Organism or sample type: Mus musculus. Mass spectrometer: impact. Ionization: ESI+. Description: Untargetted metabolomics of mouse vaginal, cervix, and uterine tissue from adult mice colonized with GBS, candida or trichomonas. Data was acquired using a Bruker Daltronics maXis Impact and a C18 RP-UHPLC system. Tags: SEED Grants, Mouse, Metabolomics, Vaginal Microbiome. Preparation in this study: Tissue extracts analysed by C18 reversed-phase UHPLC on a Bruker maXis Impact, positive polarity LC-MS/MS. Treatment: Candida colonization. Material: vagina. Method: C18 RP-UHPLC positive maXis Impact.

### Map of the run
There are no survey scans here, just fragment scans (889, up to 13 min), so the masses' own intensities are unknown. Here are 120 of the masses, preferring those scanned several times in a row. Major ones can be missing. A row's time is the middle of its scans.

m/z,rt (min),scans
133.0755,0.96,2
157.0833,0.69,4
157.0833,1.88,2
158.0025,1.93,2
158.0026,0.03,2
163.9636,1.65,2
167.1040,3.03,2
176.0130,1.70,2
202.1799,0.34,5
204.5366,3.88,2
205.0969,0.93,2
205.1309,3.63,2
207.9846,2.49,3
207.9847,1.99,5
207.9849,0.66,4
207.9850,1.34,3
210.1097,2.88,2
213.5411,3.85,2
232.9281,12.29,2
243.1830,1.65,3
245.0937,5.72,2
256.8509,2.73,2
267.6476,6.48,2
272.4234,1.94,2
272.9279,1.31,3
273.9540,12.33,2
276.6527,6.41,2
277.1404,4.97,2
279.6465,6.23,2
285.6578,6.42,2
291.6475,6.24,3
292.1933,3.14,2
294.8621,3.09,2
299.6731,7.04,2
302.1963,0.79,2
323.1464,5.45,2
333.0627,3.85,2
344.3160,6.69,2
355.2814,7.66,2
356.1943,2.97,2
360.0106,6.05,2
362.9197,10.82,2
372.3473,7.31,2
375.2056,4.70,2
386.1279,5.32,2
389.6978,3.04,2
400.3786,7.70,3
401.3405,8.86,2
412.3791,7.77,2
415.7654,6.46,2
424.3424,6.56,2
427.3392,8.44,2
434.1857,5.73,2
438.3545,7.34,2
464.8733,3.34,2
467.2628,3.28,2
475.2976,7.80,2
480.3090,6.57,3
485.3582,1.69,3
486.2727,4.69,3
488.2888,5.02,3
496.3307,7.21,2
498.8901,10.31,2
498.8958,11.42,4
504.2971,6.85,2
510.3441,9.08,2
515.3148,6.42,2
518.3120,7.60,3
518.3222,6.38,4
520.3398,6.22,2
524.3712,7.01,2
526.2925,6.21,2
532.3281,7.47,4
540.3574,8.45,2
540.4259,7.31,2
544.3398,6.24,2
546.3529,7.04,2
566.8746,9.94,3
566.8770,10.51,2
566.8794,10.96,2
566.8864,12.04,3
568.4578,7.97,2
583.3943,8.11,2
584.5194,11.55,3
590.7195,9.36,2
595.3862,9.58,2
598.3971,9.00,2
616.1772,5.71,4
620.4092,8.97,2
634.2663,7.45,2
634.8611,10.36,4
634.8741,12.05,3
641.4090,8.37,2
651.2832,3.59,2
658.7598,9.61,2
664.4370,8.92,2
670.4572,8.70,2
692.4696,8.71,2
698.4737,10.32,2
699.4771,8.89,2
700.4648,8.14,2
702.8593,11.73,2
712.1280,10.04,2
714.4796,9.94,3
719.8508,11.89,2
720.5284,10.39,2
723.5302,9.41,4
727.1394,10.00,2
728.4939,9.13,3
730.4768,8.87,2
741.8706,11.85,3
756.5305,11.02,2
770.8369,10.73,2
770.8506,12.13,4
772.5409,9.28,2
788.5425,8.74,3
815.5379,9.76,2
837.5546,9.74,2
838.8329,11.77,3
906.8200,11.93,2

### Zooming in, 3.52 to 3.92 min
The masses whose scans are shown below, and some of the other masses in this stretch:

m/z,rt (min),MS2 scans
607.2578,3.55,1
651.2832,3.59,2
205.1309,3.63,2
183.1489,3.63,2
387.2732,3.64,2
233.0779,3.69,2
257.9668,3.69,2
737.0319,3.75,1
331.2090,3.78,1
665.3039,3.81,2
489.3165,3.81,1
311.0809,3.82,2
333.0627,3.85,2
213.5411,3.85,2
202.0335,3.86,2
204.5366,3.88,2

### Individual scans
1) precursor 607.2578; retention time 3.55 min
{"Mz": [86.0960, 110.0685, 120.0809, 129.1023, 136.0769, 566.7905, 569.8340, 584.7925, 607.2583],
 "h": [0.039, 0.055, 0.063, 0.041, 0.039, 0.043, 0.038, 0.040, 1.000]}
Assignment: Best ion formula, uncertain: C30H38F3N4O4S+. A better scan would help confirm this.
Ranked candidates for C30H37F3N4O4S [M+H]+: C=CS(=O)(=O)NCC1CCN(C(=O)c2ccc(C(CC3CCCNC3)C(=O)NCc3ccc(C(F)(F)F)cc3)cc2)C1, p=0.12 | other, p=0.88
Fragment ions: 607.2583 = precursor | 136.0769 = C5H11FNO2+ | 129.1023 = C6H13N2O+ | 86.0960 = C5H12N+

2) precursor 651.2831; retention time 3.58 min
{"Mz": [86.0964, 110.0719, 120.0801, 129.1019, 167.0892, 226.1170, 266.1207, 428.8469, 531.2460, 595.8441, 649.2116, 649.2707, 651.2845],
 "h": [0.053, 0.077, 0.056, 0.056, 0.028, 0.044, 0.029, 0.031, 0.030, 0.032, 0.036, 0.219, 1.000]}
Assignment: Fragments with one fitting formula: 120.0801 C8H10N+, 86.0964 C5H12N+. Commonly read as 120.0801 (phenylalanine immonium), 86.0964 (leucine or isoleucine immonium), though other structures fit.

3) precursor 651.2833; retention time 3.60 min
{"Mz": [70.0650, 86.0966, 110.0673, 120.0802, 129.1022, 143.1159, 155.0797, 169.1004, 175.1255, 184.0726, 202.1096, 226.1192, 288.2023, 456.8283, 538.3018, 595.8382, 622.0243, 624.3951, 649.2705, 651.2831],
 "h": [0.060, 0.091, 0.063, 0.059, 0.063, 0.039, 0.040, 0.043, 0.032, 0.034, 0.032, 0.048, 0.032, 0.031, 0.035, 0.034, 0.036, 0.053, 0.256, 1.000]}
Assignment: Fragments with one fitting formula: 169.1004 C13H13+, 129.1022 C6H13N2O+, 120.0802 C8H10N+, 86.0966 C5H12N+, 70.0650 C4H8N+. Commonly read as 120.0802 (phenylalanine immonium), 70.0650 (proline immonium), though other structures fit.

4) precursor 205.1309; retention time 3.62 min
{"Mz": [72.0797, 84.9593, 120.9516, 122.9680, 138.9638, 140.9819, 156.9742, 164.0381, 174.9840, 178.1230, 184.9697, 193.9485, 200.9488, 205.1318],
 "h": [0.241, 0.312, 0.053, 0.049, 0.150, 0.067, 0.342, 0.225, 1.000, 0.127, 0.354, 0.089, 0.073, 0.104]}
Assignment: Reads as inorganic or metal-containing ion.

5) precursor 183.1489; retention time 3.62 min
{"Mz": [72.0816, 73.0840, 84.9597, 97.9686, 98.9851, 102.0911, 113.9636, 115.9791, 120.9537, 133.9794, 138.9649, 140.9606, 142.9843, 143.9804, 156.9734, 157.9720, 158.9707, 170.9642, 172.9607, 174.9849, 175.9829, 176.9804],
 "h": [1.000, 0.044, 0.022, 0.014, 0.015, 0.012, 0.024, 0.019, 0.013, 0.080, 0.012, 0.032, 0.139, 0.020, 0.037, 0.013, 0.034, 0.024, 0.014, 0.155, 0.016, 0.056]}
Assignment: Best ion formula, uncertain: C10H19N2O+.

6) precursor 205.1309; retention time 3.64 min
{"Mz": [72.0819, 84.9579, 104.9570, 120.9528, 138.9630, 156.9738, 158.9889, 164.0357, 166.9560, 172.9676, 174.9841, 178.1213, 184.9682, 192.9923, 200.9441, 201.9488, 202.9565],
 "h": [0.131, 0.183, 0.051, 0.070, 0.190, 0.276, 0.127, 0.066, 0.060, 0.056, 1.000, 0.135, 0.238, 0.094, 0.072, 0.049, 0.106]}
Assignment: Reads as inorganic or metal-containing ion.

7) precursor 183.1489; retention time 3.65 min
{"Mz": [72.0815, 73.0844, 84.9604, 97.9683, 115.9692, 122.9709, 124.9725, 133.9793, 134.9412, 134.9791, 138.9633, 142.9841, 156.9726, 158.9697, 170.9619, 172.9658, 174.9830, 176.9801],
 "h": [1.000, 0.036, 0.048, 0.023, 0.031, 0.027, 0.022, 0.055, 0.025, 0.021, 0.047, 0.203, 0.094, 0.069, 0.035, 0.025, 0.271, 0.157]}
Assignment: Best ion formula, uncertain: C10H19N2O+.
Fragment ions: 72.0815 = C4H10N+

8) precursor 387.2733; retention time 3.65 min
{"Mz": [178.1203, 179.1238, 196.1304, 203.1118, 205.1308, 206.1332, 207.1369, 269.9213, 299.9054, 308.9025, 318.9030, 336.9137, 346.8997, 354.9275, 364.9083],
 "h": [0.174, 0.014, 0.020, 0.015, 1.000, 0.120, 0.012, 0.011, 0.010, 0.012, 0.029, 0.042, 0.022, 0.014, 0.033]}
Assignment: Best ion formula, uncertain: C20H36N4NaO2+. A better scan would help confirm this.
Fragment ions: 205.1308 = C10H18N2NaO+ | 178.1203 = C9H17NNaO+

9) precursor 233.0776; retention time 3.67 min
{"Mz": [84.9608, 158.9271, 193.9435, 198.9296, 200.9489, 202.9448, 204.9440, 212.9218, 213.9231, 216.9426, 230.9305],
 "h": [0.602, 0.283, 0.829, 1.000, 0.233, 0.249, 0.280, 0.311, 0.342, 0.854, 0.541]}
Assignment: Reads as inorganic or metal-containing ion.

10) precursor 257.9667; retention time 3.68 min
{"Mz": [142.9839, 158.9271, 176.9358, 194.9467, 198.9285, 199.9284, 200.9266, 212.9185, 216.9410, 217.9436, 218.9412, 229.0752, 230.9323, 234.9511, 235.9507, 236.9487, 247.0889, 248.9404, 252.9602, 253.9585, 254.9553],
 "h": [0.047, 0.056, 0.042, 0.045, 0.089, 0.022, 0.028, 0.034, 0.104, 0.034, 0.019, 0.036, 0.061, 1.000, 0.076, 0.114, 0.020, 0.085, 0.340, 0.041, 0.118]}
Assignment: Reads as inorganic or metal-containing ion.

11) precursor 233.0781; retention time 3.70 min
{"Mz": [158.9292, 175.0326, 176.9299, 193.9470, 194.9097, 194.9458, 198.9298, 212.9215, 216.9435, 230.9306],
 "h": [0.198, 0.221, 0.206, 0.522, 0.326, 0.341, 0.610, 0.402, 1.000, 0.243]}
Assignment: Reads as inorganic or metal-containing ion.

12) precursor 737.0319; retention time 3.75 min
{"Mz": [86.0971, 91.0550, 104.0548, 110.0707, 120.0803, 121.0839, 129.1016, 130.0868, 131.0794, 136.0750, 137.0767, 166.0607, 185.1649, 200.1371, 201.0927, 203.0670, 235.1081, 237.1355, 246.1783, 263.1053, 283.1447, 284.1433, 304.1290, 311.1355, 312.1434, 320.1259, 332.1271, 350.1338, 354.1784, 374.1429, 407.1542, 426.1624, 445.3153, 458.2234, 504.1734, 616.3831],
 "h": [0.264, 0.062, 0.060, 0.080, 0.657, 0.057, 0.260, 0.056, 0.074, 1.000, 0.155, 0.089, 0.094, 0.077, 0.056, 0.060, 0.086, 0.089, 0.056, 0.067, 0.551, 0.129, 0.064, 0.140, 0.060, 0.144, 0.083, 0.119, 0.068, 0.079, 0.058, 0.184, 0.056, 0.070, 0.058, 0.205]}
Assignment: Fragments with one fitting formula: 130.0868 C6H12NO2+, 120.0803 C8H10N+, 110.0707 C5H8N3+, 86.0971 C5H12N+. Commonly read as 120.0803 (phenylalanine immonium), 86.0971 (leucine or isoleucine immonium), though other structures fit.

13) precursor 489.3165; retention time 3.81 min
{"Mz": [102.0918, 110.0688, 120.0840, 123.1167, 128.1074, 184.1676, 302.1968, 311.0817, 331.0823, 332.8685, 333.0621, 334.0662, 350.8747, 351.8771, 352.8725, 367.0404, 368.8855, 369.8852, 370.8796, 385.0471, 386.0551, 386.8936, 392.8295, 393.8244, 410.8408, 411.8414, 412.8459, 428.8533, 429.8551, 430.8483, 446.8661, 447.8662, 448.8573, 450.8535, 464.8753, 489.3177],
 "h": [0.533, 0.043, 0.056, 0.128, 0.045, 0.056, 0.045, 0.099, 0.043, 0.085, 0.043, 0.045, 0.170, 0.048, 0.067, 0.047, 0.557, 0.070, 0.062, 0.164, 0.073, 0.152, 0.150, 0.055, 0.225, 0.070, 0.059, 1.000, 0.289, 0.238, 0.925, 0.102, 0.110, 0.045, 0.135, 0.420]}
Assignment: Fragments with one fitting formula: 123.1167 C9H15+, 102.0918 C5H12NO+.

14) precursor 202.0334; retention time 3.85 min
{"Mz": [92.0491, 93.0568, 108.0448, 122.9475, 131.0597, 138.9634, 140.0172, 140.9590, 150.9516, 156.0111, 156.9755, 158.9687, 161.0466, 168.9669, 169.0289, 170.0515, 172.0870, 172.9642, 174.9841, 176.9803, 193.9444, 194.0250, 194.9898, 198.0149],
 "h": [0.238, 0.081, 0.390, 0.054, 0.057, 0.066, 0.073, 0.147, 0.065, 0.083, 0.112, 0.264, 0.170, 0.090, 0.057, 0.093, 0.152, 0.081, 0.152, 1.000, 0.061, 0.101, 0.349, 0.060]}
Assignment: Reads as inorganic or metal-containing ion.

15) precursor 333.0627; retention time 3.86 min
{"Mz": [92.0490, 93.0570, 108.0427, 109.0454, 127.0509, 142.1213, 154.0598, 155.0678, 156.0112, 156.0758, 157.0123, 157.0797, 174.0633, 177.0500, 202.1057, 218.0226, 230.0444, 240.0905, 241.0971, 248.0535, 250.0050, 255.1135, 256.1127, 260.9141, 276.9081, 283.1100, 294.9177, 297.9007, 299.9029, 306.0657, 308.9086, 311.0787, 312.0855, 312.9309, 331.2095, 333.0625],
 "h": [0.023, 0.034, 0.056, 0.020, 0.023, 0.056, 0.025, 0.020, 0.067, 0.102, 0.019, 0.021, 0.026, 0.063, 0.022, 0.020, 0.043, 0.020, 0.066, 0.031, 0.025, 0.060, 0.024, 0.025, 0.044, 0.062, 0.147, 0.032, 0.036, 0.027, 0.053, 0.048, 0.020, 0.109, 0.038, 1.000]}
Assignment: The ion is C12H14N4NaO4S+.

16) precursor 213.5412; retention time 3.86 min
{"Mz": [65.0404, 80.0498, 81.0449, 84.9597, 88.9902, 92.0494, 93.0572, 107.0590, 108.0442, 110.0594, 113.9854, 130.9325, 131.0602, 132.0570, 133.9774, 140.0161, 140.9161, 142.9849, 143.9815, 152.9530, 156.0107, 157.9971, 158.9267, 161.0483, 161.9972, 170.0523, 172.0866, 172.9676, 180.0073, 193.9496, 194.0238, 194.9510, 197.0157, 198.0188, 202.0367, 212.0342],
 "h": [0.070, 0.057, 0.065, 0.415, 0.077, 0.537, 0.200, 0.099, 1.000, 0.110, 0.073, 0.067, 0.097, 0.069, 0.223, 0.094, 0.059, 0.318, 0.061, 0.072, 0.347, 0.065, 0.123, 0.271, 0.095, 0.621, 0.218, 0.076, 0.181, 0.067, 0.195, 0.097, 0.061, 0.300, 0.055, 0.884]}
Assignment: No annotation.

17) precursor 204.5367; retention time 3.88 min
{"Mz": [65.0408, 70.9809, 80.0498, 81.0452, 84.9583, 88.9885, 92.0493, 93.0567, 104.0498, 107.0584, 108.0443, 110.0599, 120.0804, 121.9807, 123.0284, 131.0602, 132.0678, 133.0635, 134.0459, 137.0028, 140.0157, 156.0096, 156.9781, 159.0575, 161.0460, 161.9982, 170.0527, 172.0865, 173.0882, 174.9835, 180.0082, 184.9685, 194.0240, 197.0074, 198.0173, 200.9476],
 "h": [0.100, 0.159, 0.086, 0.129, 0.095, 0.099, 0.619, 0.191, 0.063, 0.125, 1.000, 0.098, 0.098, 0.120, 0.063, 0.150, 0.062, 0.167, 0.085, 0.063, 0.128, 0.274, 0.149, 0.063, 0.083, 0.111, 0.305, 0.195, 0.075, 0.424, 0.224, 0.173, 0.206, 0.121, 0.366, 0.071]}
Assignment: Unassigned.

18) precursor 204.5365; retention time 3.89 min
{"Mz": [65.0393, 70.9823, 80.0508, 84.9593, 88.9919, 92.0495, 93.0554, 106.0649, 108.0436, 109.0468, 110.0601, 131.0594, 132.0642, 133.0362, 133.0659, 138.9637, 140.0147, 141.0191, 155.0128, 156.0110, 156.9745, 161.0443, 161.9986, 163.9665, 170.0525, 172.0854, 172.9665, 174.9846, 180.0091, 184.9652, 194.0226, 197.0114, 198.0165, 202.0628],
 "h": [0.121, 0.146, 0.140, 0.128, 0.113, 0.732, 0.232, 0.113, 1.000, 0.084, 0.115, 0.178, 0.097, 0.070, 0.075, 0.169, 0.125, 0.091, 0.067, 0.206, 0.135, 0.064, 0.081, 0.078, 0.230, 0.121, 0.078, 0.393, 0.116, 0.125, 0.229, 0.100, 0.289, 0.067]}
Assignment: Unassigned.

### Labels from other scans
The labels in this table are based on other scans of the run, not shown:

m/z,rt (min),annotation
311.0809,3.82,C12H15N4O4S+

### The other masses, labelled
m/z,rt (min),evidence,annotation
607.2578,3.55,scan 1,tentatively C30H38F3N4O4S+
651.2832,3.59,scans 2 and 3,unknown
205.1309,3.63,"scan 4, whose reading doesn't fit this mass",unknown
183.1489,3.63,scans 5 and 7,tentatively C10H19N2O+
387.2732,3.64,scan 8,tentatively C20H36N4NaO2+
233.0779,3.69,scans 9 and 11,probably an inorganic or metal-containing ion
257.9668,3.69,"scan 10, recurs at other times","probably an inorganic or metal-containing ion (perhaps background, or a peak's tail)"
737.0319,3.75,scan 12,unknown
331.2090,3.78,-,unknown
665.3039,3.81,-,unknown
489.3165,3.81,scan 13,unknown
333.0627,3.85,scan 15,probably C12H14N4NaO4S+
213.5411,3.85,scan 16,unknown
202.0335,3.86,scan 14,probably an inorganic or metal-containing ion
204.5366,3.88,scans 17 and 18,unknown